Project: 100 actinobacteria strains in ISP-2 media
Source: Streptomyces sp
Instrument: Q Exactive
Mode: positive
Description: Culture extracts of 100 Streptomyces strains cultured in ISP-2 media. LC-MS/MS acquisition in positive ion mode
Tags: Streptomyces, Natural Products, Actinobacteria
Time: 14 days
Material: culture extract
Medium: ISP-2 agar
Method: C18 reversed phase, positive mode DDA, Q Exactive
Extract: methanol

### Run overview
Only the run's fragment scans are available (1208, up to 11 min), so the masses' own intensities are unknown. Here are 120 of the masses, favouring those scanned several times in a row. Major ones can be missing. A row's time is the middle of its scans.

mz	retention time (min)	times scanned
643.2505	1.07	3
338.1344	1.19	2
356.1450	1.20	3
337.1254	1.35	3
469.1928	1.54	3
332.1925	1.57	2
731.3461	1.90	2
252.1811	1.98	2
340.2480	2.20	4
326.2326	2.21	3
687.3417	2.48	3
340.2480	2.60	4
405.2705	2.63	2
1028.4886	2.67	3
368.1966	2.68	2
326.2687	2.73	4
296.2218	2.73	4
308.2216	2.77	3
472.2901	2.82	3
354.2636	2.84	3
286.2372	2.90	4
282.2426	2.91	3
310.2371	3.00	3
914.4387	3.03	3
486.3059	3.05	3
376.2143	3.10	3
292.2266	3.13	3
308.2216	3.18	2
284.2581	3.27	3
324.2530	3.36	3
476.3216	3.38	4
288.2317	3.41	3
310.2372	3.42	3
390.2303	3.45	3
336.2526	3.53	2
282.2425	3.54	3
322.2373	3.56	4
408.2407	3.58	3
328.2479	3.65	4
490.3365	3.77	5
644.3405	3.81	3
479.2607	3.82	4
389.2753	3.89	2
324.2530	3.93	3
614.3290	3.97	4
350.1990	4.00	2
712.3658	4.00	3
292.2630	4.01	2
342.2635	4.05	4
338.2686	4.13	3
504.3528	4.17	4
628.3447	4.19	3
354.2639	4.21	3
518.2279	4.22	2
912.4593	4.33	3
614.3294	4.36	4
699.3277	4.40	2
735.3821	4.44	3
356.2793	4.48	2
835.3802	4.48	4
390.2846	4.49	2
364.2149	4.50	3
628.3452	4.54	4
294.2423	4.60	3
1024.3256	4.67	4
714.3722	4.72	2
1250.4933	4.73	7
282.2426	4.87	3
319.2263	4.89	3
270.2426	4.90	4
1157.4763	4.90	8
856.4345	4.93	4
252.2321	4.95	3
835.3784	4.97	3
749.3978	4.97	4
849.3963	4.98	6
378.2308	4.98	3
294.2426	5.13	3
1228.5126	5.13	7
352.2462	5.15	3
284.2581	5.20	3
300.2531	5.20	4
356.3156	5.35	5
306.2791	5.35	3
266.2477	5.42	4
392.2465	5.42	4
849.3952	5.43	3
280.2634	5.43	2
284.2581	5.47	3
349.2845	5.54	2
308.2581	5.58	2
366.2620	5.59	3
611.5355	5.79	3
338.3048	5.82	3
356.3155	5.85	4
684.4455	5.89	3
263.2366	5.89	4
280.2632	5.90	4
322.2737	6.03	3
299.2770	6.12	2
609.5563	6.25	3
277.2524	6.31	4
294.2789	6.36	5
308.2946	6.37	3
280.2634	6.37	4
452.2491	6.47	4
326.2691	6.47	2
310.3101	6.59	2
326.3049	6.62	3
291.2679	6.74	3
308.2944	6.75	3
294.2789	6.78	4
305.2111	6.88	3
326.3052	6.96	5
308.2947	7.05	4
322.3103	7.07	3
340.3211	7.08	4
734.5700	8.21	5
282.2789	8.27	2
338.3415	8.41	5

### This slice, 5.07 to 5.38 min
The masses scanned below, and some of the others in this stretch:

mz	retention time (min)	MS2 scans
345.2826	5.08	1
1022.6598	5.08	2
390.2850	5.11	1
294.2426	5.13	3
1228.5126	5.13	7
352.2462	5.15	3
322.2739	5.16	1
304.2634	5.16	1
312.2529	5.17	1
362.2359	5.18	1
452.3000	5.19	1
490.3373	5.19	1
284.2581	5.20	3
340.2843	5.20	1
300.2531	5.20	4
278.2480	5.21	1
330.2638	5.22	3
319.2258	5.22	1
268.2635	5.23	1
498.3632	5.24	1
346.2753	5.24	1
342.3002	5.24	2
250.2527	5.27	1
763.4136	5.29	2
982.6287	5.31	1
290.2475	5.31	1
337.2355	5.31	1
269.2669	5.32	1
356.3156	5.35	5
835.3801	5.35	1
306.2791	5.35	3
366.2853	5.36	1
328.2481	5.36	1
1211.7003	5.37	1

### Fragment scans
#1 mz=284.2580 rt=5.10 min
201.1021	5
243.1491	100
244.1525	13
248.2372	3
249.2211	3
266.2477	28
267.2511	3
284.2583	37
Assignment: Ion formula probably C17H34NO2+. Some main peaks are unassigned, so the spectrum may be mixed.

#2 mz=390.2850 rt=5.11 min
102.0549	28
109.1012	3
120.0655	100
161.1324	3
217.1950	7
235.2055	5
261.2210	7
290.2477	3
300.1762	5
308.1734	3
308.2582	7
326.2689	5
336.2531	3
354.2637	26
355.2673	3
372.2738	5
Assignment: Ion formula probably C20H40NO6+.
Ranked candidates for C20H39NO6 [M+H]+: 0.08 CC(O)C(NC(=O)CCCCCCCC(O)CCCCCCCO)C(=O)O (in silico); 0.04 CC(O)C(NC(=O)CCCCCCCCC(O)CCCCCCO)C(=O)O (in silico); 0.03 CC(O)C(NC(=O)CC(O)CCCCCCCCCCCCCO)C(=O)O (in silico); 0.85 not listed
Annotated peaks: 372.2738 C20H38NO5+; 354.2637 C20H36NO4+; 326.2689 C19H36NO3+; 308.2582 C19H34NO2+; 261.2210 C18H29O+; 120.0655 C4H10NO3+; 102.0549 C4H8NO2+

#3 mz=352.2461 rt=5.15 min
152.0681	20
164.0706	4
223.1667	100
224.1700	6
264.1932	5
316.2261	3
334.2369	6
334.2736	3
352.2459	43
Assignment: Composition C18H35NNaO4+; not identified further. Another ion of the same compound would help confirm this.
Annotated peaks: 352.2459 C18H35NNaO4+ precursor; 334.2369 C18H33NNaO3+; 264.1932 C14H27NNaO2+; 223.1667 C12H24NaO2+; 152.0681 C6H11NNaO2+

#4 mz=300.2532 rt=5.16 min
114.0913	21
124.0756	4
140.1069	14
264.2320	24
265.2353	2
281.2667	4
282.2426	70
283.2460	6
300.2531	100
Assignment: Likely formula C17H33NO3 ([M+H]+, ion C17H34NO3+).
Annotated peaks: 300.2531 C17H34NO3+ precursor; 282.2426 C17H32NO2+; 264.2320 C17H30NO+; 140.1069 C8H14NO+; 124.0756 C7H10NO+; 114.0913 C6H12NO+

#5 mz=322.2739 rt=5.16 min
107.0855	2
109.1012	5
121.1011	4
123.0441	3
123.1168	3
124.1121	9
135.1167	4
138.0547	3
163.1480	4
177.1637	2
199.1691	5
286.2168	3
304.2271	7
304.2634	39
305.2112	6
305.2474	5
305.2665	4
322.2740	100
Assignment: Composition C20H36NO2+; not identified further.
Annotated peaks: 322.2740 C20H36NO2+ precursor; 305.2474 C20H33O2+; 304.2634 C20H34NO+; 199.1691 C12H23O2+; 177.1637 C13H21+; 163.1480 C12H19+; 138.0547 C7H8NO2+; 135.1167 C10H15+; 124.1121 C8H14N+; 123.1168 C9H15+; 123.0441 C7H7O2+; 121.1011 C9H13+; 109.1012 C8H13+; 107.0855 C8H11+

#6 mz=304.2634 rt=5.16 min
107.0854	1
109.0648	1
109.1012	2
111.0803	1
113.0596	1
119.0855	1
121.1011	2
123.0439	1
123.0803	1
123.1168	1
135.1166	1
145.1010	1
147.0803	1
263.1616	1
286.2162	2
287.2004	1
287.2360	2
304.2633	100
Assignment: Ion formula probably C20H34NO+.
Annotated peaks: 304.2633 C20H34NO+ precursor; 287.2360 C20H31O+; 147.0803 C10H11O+; 145.1010 C11H13+; 135.1166 C10H15+; 123.1168 C9H15+; 123.0803 C8H11O+; 121.1011 C9H13+; 119.0855 C9H11+; 111.0803 C7H11O+; 109.1012 C8H13+; 109.0648 C7H9O+; 107.0854 C8H11+

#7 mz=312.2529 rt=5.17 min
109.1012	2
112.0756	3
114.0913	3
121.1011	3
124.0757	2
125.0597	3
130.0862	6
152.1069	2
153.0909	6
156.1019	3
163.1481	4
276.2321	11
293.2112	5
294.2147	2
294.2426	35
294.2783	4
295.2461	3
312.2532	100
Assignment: Composition C18H34NO3+; not identified further.
Annotated peaks: 312.2532 C18H34NO3+ precursor; 294.2426 C18H32NO2+; 276.2321 C18H30NO+; 163.1481 C12H19+; 156.1019 C8H14NO2+; 153.0909 C9H13O2+; 152.1069 C9H14NO+; 130.0862 C6H12NO2+; 125.0597 C7H9O2+; 124.0757 C7H10NO+; 121.1011 C9H13+; 114.0913 C6H12NO+; 112.0756 C6H10NO+; 109.1012 C8H13+

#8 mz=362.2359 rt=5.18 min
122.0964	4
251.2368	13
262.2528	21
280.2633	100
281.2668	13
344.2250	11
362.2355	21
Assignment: Ion formula probably C18H36NO4S+.
Annotated peaks: 362.2355 C18H36NO4S+ precursor; 344.2250 C18H34NO3S+; 280.2633 C18H34NO+; 262.2528 C18H32N+; 251.2368 C17H31O+; 122.0964 C8H12N+

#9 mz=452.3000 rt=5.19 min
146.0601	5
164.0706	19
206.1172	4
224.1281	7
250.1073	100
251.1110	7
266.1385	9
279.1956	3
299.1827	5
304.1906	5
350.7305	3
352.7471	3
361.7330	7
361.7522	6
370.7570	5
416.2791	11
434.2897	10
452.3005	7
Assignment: Ion formula probably C25H42NO6+.
Annotated peaks: 452.3005 C25H42NO6+ precursor; 434.2897 C25H40NO5+; 416.2791 C25H38NO4+; 304.1906 C18H26NO3+; 266.1385 C14H20NO4+; 250.1073 C13H16NO4+; 224.1281 C12H18NO3+; 164.0706 C9H10NO2+; 146.0601 C9H8NO+

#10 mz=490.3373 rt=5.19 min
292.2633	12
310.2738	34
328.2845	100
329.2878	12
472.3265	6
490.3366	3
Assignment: Likely formula C25H47NO8 ([M+H]+, ion C25H48NO8+).
Annotated peaks: 490.3366 C25H48NO8+ precursor; 472.3265 C25H46NO7+; 328.2845 C19H38NO3+; 310.2738 C19H36NO2+; 292.2633 C19H34NO+

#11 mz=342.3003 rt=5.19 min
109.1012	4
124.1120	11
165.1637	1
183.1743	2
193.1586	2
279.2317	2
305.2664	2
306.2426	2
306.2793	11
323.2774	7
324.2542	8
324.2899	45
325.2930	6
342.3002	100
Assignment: Likely formula C20H39NO3 ([M+H]+, ion C20H40NO3+).
Annotated peaks: 342.3002 C20H40NO3+ precursor; 324.2899 C20H38NO2+; 306.2793 C20H36NO+; 183.1743 C12H23O+; 124.1120 C8H14N+; 109.1012 C8H13+

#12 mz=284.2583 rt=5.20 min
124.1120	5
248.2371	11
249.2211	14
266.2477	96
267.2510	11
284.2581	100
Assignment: Likely formula C17H33NO2 ([M+H]+, ion C17H34NO2+).
Annotated peaks: 284.2581 C17H34NO2+ precursor; 266.2477 C17H32NO+; 249.2211 C17H29O+; 248.2371 C17H30N+; 124.1120 C8H14N+

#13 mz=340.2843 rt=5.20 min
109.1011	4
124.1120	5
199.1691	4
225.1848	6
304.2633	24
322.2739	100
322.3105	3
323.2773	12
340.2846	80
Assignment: Composition C20H38NO3+; not identified further.
Annotated peaks: 340.2846 C20H38NO3+ precursor; 322.2739 C20H36NO2+; 304.2633 C20H34NO+; 225.1848 C14H25O2+; 124.1120 C8H14N+

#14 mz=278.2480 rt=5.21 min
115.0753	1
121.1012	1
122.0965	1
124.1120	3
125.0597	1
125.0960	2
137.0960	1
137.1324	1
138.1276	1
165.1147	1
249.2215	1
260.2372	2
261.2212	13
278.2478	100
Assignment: Composition C18H32NO+; not identified further.
Annotated peaks: 278.2478 C18H32NO+ precursor; 261.2212 C18H29O+; 260.2372 C18H30N+; 249.2215 C17H29O+; 138.1276 C9H16N+; 137.1324 C10H17+; 137.0960 C9H13O+; 125.0960 C8H13O+; 124.1120 C8H14N+; 122.0965 C8H12N+; 121.1012 C9H13+

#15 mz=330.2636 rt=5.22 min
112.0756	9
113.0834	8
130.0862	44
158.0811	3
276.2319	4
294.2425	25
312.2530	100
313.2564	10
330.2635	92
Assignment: Likely formula C18H35NO4 ([M+H]+, ion C18H36NO4+).
Annotated peaks: 330.2635 C18H36NO4+ precursor; 312.2530 C18H34NO3+; 294.2425 C18H32NO2+; 130.0862 C6H12NO2+; 112.0756 C6H10NO+

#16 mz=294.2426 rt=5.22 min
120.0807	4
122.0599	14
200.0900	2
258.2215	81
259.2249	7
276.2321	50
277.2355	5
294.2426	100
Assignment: Composition C18H32NO2+; not identified further.
Annotated peaks: 294.2426 C18H32NO2+ precursor; 276.2321 C18H30NO+; 258.2215 C18H28N+; 122.0599 C7H8NO+; 120.0807 C8H10N+

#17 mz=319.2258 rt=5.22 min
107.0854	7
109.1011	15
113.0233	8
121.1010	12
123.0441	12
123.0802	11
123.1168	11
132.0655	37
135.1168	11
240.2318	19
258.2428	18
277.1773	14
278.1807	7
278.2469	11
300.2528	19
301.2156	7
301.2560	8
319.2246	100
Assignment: Ion formula probably C18H32NaO3+. Another ion of the same compound would help confirm this.
Annotated peaks: 319.2246 C18H32NaO3+ precursor; 277.1773 C15H26NaO3+; 135.1168 C10H15+; 123.1168 C9H15+; 123.0802 C8H11O+; 123.0441 C7H7O2+; 121.1010 C9H13+; 113.0233 C5H5O3+; 109.1011 C8H13+; 107.0854 C8H11+

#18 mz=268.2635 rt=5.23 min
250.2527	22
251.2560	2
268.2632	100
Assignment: Composition C17H34NO+; not identified further.
Ranked candidates for C17H33NO [M+H]+: 0.05 3-hydroxyheptadecanenitrile, CCCCCCCCCCCCCCC(O)CC#N; 0.05 CCCC1CCC2CCC(CCCCCC(C)O)N12; 0.90 not listed
Annotated peaks: 268.2632 C17H34NO+ precursor; 250.2527 C17H32N+

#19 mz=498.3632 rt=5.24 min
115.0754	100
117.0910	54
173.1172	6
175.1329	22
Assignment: Likely formula C24H48O9 ([M+NH4]+, ion C24H52NO9+).
Annotated peaks: 175.1329 C9H19O3+; 173.1172 C9H17O3+; 117.0910 C6H13O2+; 115.0754 C6H11O2+

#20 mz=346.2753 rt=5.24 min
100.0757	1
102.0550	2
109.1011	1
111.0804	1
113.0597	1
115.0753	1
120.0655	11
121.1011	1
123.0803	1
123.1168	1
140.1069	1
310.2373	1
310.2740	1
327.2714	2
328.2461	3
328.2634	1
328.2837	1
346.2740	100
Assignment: Fragments with one fitting formula: 123.1168 C9H15+, 121.1011 C9H13+, 120.0655 C4H10NO3+, 109.1011 C8H13+, 102.0550 C4H8NO2+. No confident formula. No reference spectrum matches.

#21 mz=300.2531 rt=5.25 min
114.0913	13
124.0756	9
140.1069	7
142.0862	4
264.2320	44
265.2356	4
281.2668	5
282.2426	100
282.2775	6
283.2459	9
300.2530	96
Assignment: Composition C17H34NO3+; not identified further.
Annotated peaks: 300.2530 C17H34NO3+ precursor; 282.2426 C17H32NO2+; 264.2320 C17H30NO+; 140.1069 C8H14NO+; 124.0756 C7H10NO+; 114.0913 C6H12NO+

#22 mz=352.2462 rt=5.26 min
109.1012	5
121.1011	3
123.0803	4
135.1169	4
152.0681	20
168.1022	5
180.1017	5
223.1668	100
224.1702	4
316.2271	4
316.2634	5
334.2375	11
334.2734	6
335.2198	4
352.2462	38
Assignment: Composition C18H35NNaO4+; not identified further. Another ion of the same compound would help confirm this.
Annotated peaks: 352.2462 C18H35NNaO4+ precursor; 335.2198 C18H32NaO4+; 223.1668 C12H24NaO2+; 180.1017 C10H14NO2+; 168.1022 C9H14NO2+; 152.0681 C6H11NNaO2+; 109.1012 C8H13+

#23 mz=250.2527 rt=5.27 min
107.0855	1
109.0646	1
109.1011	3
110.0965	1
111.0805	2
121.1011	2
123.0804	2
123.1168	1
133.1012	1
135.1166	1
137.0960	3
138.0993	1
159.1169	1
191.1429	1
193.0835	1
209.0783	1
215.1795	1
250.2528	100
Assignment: Composition C17H32N+; not identified further. Another ion of the same compound would help confirm this.

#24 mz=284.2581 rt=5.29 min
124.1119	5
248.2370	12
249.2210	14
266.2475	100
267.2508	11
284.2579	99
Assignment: Composition C17H34NO2+; not identified further.
Annotated peaks: 284.2579 C17H34NO2+ precursor; 266.2475 C17H32NO+; 249.2210 C17H29O+; 248.2370 C17H30N+; 124.1119 C8H14N+

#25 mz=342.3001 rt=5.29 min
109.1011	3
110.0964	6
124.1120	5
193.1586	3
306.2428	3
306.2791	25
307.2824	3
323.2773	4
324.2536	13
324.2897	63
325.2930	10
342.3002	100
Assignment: Likely formula C20H39NO3 ([M+H]+, ion C20H40NO3+).
Annotated peaks: 342.3002 C20H40NO3+ precursor; 324.2897 C20H38NO2+; 306.2791 C20H36NO+; 124.1120 C8H14N+; 110.0964 C7H12N+; 109.1011 C8H13+

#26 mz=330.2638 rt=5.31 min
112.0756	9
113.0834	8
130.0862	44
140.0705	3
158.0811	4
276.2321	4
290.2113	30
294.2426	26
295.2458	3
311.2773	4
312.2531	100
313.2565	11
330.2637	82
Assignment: Composition C18H36NO4+; not identified further.
Annotated peaks: 330.2637 C18H36NO4+ precursor; 312.2531 C18H34NO3+; 294.2426 C18H32NO2+; 158.0811 C7H12NO3+; 130.0862 C6H12NO2+; 112.0756 C6H10NO+

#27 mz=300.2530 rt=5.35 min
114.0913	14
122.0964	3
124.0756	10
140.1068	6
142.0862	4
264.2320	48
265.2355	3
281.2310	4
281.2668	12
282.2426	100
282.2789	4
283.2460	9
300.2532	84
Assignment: Likely formula C17H33NO3 ([M+H]+, ion C17H34NO3+).
Annotated peaks: 300.2532 C17H34NO3+ precursor; 282.2426 C17H32NO2+; 264.2320 C17H30NO+; 142.0862 C7H12NO2+; 140.1068 C8H14NO+; 124.0756 C7H10NO+; 114.0913 C6H12NO+

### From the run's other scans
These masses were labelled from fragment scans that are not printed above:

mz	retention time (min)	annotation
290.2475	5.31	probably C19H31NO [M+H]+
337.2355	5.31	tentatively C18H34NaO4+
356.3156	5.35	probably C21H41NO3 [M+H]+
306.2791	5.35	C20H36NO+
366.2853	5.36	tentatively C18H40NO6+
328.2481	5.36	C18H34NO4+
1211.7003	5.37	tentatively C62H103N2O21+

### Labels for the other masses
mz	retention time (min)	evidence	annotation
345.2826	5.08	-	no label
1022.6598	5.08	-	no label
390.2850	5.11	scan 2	tentatively C20H40NO6+
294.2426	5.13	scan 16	C18H32NO2+
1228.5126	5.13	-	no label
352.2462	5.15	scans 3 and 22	probably C18H35NNaO4+
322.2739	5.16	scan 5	C20H36NO2+
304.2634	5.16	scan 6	tentatively C20H34NO+
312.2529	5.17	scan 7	C18H34NO3+
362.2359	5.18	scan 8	tentatively C18H36NO4S+
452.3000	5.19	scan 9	tentatively C25H42NO6+
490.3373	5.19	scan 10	probably C25H47NO8 [M+H]+
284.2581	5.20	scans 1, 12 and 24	probably C17H33NO2 [M+H]+
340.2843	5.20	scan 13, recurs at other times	C20H38NO3+ (perhaps background, or a peak's tail)
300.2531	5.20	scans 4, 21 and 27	probably C17H33NO3 [M+H]+
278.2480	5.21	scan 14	C18H32NO+
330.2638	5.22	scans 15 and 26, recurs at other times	probably C18H35NO4 [M+H]+ (perhaps background, or a peak's tail)
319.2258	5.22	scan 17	tentatively C18H32NaO3+
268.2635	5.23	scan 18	C17H34NO+
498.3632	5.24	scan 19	probably C24H48O9 [M+NH4]+
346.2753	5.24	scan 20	no label
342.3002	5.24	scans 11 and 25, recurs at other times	probably C20H39NO3 [M+H]+ (perhaps background, or a peak's tail)
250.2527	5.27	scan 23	probably C17H32N+
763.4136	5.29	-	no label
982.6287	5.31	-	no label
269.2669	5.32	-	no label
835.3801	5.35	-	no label